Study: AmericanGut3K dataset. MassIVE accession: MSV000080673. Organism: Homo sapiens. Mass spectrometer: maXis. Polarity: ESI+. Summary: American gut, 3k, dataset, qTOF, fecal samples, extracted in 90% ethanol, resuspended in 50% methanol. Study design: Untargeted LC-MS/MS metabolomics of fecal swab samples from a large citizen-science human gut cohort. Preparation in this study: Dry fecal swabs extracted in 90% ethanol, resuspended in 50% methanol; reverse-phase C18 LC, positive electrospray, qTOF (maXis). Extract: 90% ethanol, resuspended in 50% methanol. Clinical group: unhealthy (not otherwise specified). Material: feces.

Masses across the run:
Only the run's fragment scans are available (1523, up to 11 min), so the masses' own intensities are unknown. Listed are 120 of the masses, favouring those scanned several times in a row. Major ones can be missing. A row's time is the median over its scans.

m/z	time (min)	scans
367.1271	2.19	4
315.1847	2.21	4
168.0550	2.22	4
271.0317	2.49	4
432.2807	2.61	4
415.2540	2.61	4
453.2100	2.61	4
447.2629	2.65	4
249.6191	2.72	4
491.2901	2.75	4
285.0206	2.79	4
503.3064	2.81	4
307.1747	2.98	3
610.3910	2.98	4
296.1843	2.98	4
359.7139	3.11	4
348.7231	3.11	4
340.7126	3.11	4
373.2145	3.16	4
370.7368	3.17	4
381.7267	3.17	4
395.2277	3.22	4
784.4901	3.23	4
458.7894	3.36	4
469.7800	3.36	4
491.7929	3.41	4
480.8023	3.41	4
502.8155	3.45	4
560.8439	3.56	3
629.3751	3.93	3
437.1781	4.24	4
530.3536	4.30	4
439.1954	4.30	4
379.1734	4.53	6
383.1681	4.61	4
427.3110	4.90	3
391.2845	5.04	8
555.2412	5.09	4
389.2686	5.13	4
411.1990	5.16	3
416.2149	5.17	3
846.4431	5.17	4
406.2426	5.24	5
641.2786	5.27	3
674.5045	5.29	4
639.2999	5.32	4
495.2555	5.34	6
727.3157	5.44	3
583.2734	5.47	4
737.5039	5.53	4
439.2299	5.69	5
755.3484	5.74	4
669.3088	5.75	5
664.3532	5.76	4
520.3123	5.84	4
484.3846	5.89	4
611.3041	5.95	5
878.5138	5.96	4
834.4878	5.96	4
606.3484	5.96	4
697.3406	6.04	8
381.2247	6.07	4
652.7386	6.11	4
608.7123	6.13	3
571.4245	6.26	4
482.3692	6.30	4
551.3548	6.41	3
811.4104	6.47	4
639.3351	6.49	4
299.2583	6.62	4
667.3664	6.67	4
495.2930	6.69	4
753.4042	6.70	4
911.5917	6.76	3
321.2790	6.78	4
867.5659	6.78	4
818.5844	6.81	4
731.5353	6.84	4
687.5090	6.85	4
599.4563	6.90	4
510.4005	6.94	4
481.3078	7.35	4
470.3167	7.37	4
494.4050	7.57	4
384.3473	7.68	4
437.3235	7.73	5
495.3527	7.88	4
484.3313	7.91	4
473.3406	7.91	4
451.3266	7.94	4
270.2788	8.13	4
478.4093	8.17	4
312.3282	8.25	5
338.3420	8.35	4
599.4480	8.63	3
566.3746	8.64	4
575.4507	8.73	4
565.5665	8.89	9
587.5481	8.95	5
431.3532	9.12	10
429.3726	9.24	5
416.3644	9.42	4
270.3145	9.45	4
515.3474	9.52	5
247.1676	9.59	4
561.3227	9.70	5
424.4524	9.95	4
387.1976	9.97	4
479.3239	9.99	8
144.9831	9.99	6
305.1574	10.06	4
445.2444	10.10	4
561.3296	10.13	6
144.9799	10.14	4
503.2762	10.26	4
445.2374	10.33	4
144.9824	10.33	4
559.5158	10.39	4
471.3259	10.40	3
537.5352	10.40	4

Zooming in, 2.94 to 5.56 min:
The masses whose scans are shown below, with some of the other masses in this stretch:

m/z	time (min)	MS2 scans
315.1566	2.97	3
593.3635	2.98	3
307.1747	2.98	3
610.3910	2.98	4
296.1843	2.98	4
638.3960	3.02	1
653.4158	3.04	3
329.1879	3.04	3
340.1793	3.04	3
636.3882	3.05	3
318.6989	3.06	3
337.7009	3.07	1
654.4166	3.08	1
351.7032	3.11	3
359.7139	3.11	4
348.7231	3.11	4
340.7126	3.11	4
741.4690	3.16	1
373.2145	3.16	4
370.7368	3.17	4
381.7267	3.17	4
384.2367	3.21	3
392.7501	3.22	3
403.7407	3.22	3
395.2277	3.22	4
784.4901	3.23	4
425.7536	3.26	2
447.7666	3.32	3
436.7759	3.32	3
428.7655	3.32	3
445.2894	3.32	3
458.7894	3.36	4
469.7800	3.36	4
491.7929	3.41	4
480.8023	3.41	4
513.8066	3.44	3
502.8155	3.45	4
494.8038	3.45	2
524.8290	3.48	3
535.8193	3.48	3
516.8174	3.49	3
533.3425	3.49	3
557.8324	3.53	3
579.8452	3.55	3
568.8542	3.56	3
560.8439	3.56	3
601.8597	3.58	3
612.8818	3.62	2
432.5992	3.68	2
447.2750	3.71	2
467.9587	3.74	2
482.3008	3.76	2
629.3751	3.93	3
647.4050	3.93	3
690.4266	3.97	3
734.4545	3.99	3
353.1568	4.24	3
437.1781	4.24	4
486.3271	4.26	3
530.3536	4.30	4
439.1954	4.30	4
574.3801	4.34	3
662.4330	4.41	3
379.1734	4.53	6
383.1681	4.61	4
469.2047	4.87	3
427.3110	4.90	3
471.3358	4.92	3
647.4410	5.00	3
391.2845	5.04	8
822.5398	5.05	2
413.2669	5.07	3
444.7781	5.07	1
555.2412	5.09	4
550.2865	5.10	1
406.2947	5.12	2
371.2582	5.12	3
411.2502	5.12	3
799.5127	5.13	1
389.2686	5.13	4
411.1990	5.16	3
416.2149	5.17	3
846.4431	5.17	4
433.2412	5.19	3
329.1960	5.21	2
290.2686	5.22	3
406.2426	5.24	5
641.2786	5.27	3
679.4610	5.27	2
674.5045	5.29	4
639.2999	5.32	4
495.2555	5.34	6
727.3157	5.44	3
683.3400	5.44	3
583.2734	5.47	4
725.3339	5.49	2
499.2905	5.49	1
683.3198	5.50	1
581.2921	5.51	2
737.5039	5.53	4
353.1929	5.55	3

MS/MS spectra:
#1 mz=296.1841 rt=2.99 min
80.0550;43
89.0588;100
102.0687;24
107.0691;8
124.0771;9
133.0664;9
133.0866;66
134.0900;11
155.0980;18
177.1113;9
Ion formula probably C16H26NO4+. This scan alone may not settle the call. (p = 0.73).
Peak assignments: 107.0691 C4H11O3+ loss of C12H15NO

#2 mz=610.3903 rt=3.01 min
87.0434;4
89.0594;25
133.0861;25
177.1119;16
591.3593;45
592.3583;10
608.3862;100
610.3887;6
Low-mass fragments fit 89.0594 C4H9O2+. Commonly read as 89.0594 (polyethylene glycol unit), though other structures fit.

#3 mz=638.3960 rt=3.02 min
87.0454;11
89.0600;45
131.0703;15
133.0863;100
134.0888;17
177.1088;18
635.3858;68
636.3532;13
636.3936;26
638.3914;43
Likely formula C27H56O15 ([M+NH4]+, ion C27H60NO15+).

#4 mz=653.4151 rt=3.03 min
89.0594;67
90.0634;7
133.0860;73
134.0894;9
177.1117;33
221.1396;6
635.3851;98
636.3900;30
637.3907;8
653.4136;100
Low-mass fragments fit 89.0594 C4H9O2+. Commonly read as 89.0594 (polyethylene glycol unit), though other structures fit.

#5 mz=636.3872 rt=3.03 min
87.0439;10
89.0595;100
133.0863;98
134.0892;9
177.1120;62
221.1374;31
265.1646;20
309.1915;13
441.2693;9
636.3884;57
Low-mass fragments fit 89.0595 C4H9O2+, 87.0439 C4H7O2+. Commonly read as 89.0595 (polyethylene glycol unit), though other structures fit.

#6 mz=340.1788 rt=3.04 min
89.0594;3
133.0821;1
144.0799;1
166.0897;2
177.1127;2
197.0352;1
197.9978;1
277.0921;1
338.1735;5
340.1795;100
Low-mass fragments fit 144.0799 C10H10N+, 89.0594 C4H9O2+. Commonly read as 89.0594 (polyethylene glycol unit), though other structures fit.

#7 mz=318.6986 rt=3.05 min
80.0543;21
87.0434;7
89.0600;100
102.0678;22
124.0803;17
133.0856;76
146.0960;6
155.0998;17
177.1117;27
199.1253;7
Low-mass fragments fit 89.0600 C4H9O2+, 87.0434 C4H7O2+. Commonly read as 89.0600 (polyethylene glycol unit), though other structures fit.

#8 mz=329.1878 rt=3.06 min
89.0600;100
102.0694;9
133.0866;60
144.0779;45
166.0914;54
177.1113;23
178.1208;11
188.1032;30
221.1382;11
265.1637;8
Ion formula probably C19H25N2O3+. This scan alone may not settle the call. (p = 0.77)

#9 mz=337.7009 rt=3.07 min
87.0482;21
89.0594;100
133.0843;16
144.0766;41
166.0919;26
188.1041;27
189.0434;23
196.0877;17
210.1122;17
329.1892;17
Low-mass fragments fit 89.0594 C4H9O2+. Commonly read as 89.0594 (polyethylene glycol unit), though other structures fit.

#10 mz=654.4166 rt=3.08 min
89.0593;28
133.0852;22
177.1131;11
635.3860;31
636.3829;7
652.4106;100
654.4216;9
[M+NH4]+ of C28H58O15; best candidate, uncertain: HO-PEG14-OH, OCCOCCOCCOCCOCCOCCOCCOCCOCCOCCOCCOCCOCCOCCO. The selected precursor is its M+2 isotope peak. (p = 0.59)

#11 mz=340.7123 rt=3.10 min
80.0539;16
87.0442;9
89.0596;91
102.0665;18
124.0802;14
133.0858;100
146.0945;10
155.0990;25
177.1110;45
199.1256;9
Low-mass fragments fit 89.0596 C4H9O2+, 87.0442 C4H7O2+. Commonly read as 89.0596 (polyethylene glycol unit), though other structures fit.

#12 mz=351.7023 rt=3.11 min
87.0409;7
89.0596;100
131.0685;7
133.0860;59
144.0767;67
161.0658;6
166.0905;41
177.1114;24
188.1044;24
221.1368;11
Low-mass fragments fit 89.0596 C4H9O2+. Commonly read as 89.0596 (polyethylene glycol unit), though other structures fit.

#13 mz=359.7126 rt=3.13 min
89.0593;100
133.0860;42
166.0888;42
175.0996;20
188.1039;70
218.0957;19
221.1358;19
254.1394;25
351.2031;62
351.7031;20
Low-mass fragments fit 89.0593 C4H9O2+. Commonly read as 89.0593 (polyethylene glycol unit), though other structures fit.

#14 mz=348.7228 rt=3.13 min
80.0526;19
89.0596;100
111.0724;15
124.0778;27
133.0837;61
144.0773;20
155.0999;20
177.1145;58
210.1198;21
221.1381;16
Low-mass fragments fit 89.0596 C4H9O2+. Commonly read as 89.0596 (polyethylene glycol unit), though other structures fit.

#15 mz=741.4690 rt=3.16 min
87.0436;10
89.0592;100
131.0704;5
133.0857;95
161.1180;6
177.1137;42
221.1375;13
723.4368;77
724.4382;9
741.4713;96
Low-mass fragments fit 89.0592 C4H9O2+, 87.0436 C4H7O2+. Commonly read as 89.0592 (polyethylene glycol unit), though other structures fit.

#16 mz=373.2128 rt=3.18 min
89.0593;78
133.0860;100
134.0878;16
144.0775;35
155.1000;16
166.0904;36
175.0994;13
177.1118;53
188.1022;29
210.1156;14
Reads as magnesium adduct ion (MgC11H33N4O8+). (p = 0.58)

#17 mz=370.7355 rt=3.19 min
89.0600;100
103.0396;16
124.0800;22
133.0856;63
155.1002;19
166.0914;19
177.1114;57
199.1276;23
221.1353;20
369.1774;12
Low-mass fragments fit 103.0396 C4H7O3+, 89.0600 C4H9O2+. Commonly read as 89.0600 (polyethylene glycol unit), though other structures fit.

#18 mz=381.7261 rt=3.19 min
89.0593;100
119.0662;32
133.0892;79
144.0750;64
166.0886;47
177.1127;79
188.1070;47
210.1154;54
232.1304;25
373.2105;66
Low-mass fragments fit 89.0593 C4H9O2+. Commonly read as 89.0593 (polyethylene glycol unit), though other structures fit.

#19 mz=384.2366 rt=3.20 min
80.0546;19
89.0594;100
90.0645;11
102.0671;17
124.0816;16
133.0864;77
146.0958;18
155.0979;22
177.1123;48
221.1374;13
Ion formula probably C20H34NO6+. This scan alone may not settle the call. (p = 0.81).
Peak assignments: 89.0594 C4H9O2+; 146.0958 C10H12N+; 177.1123 C8H17O4+; 221.1374 C10H21O5+ loss of C10H13NO

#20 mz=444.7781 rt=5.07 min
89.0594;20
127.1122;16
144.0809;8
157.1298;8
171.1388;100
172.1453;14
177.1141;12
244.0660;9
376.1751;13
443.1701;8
Low-mass fragments fit 144.0809 C10H10N+, 127.1122 C8H15O+, 89.0594 C4H9O2+. Commonly read as 89.0594 (polyethylene glycol unit), though other structures fit.

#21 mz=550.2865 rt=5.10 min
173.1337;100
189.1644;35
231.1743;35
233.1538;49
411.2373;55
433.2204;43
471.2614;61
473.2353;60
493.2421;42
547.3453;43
Ion formula probably C25H44NO12+.

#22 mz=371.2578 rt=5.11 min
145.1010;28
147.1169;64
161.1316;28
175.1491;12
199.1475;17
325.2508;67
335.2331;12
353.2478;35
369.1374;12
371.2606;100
Losses from the precursor: H2O to 353.2478, CH2O2 to 325.2508. Tentative formulas, best first: C24H35O3+ 0.94. Assuming C24H35O3+: fragment formulas: 353.2478 C24H33O2+, 325.2508 C23H33O+, 199.1475 C15H19+, 161.1316 C12H17+, 147.1169 C11H15+, 145.1010 C11H13+.

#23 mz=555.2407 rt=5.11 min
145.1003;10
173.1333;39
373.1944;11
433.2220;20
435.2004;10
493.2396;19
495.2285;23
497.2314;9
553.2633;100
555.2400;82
Ion formula probably C25H40NaO12+. This ion alone may not settle the call.

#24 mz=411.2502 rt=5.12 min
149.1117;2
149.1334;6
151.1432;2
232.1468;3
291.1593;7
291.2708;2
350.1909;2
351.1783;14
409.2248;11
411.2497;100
Ion formula probably C24H36NaO4+. This scan alone may not settle the call.

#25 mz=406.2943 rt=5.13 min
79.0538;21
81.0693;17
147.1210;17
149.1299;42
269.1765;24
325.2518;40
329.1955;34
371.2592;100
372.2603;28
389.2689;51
Composition C24H40NO4+; not identified further. This scan alone may not settle the call.

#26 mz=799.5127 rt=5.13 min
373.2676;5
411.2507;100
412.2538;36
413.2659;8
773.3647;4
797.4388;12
Composition C48H72NaO8+; not identified further. This scan alone may not settle the call. (p = 0.93)

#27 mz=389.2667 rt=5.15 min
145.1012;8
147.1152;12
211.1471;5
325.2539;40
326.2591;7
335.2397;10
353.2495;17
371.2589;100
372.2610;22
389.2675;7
[M+H]+ of C24H36O4; a weak lead is 3,12-Diketocholanic acid, CC(CCC(=O)O)C1CCC2C3CCC4CC(=O)CCC4(C)C3CC(=O)C12C or something close to it. (p = 0.51). Class: Steroids and steroid derivatives.
Peak assignments: 145.1012 C11H13+; 211.1471 C16H19+ loss of C8H18O4; 325.2539 C23H33O+ loss of CH2O2 + H2O; 371.2589 C24H35O3+ loss of H2O; 389.2675 precursor
Structure candidates for C24H36O4 [M+H]+, most likely first: 0.32 3,12-Diketocholanic acid, CC(CCC(=O)O)C1CCC2C3CCC4CC(=O)CCC4(C)C3CC(=O)C12C; 0.05 7,12-Dioxo-5beta-cholan-24-oic acid, CC(CCC(=O)O)C1CCC2C3C(=O)CC4CCCCC4(C)C3CC(=O)C12C; 0.63 not listed

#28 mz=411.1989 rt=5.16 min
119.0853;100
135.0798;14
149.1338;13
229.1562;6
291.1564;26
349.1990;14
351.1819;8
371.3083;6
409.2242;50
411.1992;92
Composition C19H32NaO8+; not identified further. This scan alone may not settle the call. (p = 0.91).
Peak assignments: 119.0853 C9H11+; 135.0798 C9H11O+; 229.1562 C14H22NaO+ loss of C5H10O7; 291.1564 C15H24NaO4+ loss of C4H8O4; 349.1990 C18H30NaO5+ loss of CH2O3; 411.1992 precursor

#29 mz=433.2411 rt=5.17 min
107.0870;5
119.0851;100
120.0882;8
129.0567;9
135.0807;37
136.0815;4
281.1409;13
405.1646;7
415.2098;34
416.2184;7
Low-mass fragments fit 135.0807 C9H11O+, 119.0851 C9H11+.

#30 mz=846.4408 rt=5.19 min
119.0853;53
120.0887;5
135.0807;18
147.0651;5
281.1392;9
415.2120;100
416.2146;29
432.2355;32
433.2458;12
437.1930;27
Ion formula probably C48H64NO12+. This ion alone may not settle the call. (p = 0.72).
Peak assignments: 119.0853 C9H11+; 135.0807 C9H11O+; 147.0651 C6H11O4+; 281.1392 C15H21O5+; 415.2120 C24H31O6+; 432.2355 C24H34NO6+; 433.2458 C24H35NO6+•; 437.1930 C26H29O6+

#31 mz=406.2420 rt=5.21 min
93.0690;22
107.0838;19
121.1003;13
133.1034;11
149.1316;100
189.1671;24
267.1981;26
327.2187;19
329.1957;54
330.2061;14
Ion formula probably C19H36NO8+. This scan alone may not settle the call. (p = 0.80).
Peak assignments: 93.0690 C7H9+; 121.1003 C9H13+; 149.1316 C11H17+; 329.1957 C17H29O6+ loss of C2H7NO2

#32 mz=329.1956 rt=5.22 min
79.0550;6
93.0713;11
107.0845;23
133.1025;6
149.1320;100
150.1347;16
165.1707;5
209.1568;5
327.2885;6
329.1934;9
Likely formula C17H28O6 ([M+H]+, ion C17H29O6+). This scan alone may not settle the call. (p = 0.73).
Peak assignments: 79.0550 C6H7+; 107.0845 C8H11+; 149.1320 C11H17+ loss of C6H12O6; 329.1934 precursor

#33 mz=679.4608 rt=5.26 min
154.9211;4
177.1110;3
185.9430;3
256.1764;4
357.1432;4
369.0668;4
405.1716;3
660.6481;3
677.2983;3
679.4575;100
Ion formula probably C33H68NaO12+. This ion alone may not settle the call.

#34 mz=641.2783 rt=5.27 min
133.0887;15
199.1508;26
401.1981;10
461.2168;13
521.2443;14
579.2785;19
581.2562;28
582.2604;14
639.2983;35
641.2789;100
Losses from the precursor: C2H4O2 to 581.2562, C6H12O6 to 461.2168.

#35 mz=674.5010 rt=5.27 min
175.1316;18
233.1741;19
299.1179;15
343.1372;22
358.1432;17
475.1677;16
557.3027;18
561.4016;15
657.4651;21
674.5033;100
Ion formula probably C33H72NO12+. This scan alone may not settle the call.

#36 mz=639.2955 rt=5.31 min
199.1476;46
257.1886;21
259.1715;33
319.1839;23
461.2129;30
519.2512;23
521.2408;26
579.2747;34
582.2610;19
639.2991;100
Ion formula probably C30H48NaO13+. This scan alone may not settle the call. (p = 0.74).
Peak assignments: 199.1476 C15H19+; 461.2129 C23H34NaO8+ loss of C7H14O5; 579.2747 C28H44NaO11+ loss of C2H4O2; 582.2610 C27H43NaO12+•; 639.2991 precursor

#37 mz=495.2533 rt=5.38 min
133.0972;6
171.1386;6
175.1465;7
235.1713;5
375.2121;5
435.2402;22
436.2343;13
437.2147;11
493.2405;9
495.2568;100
Ion formula probably C24H40NaO9+. This scan alone may not settle the call.

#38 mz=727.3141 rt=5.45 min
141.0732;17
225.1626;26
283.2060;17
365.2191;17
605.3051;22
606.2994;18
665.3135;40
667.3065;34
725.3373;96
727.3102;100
Ion formula probably C33H52NaO16+. This ion alone may not settle the call.

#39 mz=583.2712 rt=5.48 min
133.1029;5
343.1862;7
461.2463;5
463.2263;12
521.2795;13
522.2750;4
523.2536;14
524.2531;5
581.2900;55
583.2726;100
Ion formula probably C27H44NaO12+. This scan alone may not settle the call.

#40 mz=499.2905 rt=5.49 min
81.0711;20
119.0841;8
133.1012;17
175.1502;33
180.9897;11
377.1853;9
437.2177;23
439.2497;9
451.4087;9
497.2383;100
Ion formula probably C26H43O9+. Much of the strong signal is not assigned to this ion.

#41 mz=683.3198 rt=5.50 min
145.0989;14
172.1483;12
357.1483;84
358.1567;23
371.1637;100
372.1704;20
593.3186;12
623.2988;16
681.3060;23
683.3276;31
Losses from the precursor: C2H4O2 to 623.2988.

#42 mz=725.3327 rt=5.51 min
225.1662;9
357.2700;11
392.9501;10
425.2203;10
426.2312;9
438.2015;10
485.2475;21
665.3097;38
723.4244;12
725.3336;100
Ion formula probably C34H54NaO15+. This scan alone may not settle the call.

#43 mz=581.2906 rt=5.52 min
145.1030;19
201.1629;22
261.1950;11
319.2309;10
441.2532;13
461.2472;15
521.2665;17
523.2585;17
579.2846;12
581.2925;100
Ion formula probably C28H46NaO11+. This scan alone may not settle the call.

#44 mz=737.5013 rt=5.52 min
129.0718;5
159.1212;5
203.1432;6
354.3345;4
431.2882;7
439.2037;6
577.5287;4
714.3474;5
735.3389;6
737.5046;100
Ion formula probably C36H74NaO13+. This ion alone may not settle the call.

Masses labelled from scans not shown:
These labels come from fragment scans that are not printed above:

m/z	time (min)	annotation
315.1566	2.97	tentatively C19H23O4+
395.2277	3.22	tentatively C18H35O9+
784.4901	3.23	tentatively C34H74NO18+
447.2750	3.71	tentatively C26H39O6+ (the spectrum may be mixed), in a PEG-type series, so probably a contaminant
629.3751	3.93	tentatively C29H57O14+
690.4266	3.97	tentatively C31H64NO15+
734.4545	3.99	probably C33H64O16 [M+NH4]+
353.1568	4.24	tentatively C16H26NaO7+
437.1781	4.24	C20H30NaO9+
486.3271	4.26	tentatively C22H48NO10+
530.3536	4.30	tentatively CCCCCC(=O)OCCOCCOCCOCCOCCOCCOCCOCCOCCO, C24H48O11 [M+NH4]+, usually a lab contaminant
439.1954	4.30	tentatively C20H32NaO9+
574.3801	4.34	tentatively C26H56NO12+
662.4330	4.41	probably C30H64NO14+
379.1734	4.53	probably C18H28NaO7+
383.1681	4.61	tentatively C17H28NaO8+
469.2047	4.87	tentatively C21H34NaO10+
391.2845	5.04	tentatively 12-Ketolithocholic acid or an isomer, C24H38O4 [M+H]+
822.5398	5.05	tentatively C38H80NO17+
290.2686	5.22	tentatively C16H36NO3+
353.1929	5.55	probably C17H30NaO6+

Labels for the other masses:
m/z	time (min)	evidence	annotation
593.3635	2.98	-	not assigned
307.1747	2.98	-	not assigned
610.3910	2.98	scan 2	not assigned
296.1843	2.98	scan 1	tentatively C16H26NO4+
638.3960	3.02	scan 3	probably C27H56O15 [M+NH4]+
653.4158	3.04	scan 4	not assigned
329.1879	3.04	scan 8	tentatively C19H25N2O3+
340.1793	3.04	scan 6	not assigned
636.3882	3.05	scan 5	not assigned
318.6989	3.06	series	probably a PEG-type polymer or detergent, one of a series 44.026 Da apart in neutral mass
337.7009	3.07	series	probably a PEG-type polymer or detergent, one of a series 44.026 Da apart in neutral mass
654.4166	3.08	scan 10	perhaps an isotope peak of C28H62NO15+
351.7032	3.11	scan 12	not assigned
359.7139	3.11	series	probably a PEG-type polymer or detergent, one of a series 44.026 Da apart in neutral mass
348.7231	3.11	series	probably a PEG-type polymer or detergent, one of a series 44.026 Da apart in neutral mass
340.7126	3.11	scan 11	not assigned
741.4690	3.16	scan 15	not assigned
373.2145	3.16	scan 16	probably a magnesium adduct ion
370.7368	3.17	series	probably a PEG-type polymer or detergent, one of a series 44.026 Da apart in neutral mass
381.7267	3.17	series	probably a PEG-type polymer or detergent, one of a series 44.026 Da apart in neutral mass
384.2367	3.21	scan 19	tentatively C20H34NO6+
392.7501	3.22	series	probably a PEG-type polymer or detergent, one of a series 44.026 Da apart in neutral mass
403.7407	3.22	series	probably a PEG-type polymer or detergent, one of a series 44.026 Da apart in neutral mass
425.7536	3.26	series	probably a PEG-type polymer or detergent, one of a series 44.026 Da apart in neutral mass
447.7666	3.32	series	probably a PEG-type polymer or detergent, one of a series 44.026 Da apart in neutral mass
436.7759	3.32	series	probably a PEG-type polymer or detergent, one of a series 44.026 Da apart in neutral mass
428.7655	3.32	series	probably a PEG-type polymer or detergent, one of a series 44.026 Da apart in neutral mass
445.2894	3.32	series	probably a PEG-type polymer or detergent, one of a series 44.026 Da apart in neutral mass
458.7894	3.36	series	probably a PEG-type polymer or detergent, one of a series 44.026 Da apart in neutral mass
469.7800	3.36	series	probably a PEG-type polymer or detergent, one of a series 44.026 Da apart in neutral mass
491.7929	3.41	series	probably a PEG-type polymer or detergent, one of a series 44.026 Da apart in neutral mass
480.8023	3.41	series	probably a PEG-type polymer or detergent, one of a series 44.026 Da apart in neutral mass
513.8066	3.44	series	probably a PEG-type polymer or detergent, one of a series 44.026 Da apart in neutral mass
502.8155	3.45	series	probably a PEG-type polymer or detergent, one of a series 44.026 Da apart in neutral mass
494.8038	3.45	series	probably a PEG-type polymer or detergent, one of a series 44.026 Da apart in neutral mass
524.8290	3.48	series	probably a PEG-type polymer or detergent, one of a series 44.026 Da apart in neutral mass
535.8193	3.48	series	probably a PEG-type polymer or detergent, one of a series 44.026 Da apart in neutral mass
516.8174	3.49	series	probably a PEG-type polymer or detergent, one of a series 44.026 Da apart in neutral mass
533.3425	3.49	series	probably a PEG-type polymer or detergent, one of a series 44.026 Da apart in neutral mass
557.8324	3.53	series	probably a PEG-type polymer or detergent, one of a series 44.026 Da apart in neutral mass
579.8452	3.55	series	probably a PEG-type polymer or detergent, one of a series 44.026 Da apart in neutral mass
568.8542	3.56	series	probably a PEG-type polymer or detergent, one of a series 44.026 Da apart in neutral mass
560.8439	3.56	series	probably a PEG-type polymer or detergent, one of a series 44.026 Da apart in neutral mass
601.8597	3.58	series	probably a PEG-type polymer or detergent, one of a series 44.026 Da apart in neutral mass
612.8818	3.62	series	probably a PEG-type polymer or detergent, one of a series 44.026 Da apart in neutral mass
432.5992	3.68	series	probably a PEG-type polymer or detergent, one of a series 44.026 Da apart in neutral mass
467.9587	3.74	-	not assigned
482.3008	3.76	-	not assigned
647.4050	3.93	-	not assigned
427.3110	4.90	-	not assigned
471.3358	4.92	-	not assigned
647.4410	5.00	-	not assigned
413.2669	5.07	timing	probably [M+Na]+ of the molecule that gives 391.2845 (tentatively 12-Ketolithocholic acid or an isomer)
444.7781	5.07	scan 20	not assigned
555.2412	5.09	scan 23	tentatively C25H40NaO12+
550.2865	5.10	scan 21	tentatively C25H44NO12+
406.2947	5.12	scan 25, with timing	probably [M+NH4]+ of the molecule that gives 389.2686 (tentatively 3,12-Diketocholanic acid or an isomer)
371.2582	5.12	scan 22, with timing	probably [M+H-H2O]+ of the molecule that gives 389.2686 (tentatively 3,12-Diketocholanic acid or an isomer)
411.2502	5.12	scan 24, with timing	probably [M+Na]+ of the molecule that gives 389.2686 (tentatively 3,12-Diketocholanic acid or an isomer)
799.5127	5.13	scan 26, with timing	probably [2M+Na]+ of the molecule that gives 389.2686 (tentatively 3,12-Diketocholanic acid or an isomer)
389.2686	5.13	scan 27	tentatively 3,12-Diketocholanic acid or an isomer, C24H36O4 [M+H]+
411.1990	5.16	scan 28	probably C19H32NaO8+
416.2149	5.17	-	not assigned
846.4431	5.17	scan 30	tentatively C48H64NO12+
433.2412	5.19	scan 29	not assigned
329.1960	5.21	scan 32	probably C17H28O6 [M+H]+
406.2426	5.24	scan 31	tentatively C19H36NO8+
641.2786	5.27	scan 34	not assigned
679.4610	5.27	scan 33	tentatively C33H68NaO12+
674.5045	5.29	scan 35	tentatively C33H72NO12+
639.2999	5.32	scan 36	tentatively C30H48NaO13+
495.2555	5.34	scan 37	tentatively C24H40NaO9+
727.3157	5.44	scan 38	tentatively C33H52NaO16+
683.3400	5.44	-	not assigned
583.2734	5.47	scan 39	tentatively C27H44NaO12+
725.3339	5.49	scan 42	tentatively C34H54NaO15+
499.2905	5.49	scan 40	tentatively C26H43O9+ (the spectrum may be mixed)
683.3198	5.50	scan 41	not assigned
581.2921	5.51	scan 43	tentatively C28H46NaO11+
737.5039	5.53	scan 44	tentatively C36H74NaO13+

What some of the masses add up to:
- At 5.04 min, 2 masses probably come from one molecule, tentatively 12-Ketolithocholic acid or an isomer (C24H38O4): 391.2845 [M+H]+ and 413.2669 [M+Na]+.
- At 5.13 min, 5 masses probably come from one molecule, tentatively 3,12-Diketocholanic acid or an isomer (C24H36O4): 389.2686 [M+H]+, 411.2502 [M+Na]+, 406.2947 [M+NH4]+, 371.2582 [M+H-H2O]+ and 799.5127 [2M+Na]+.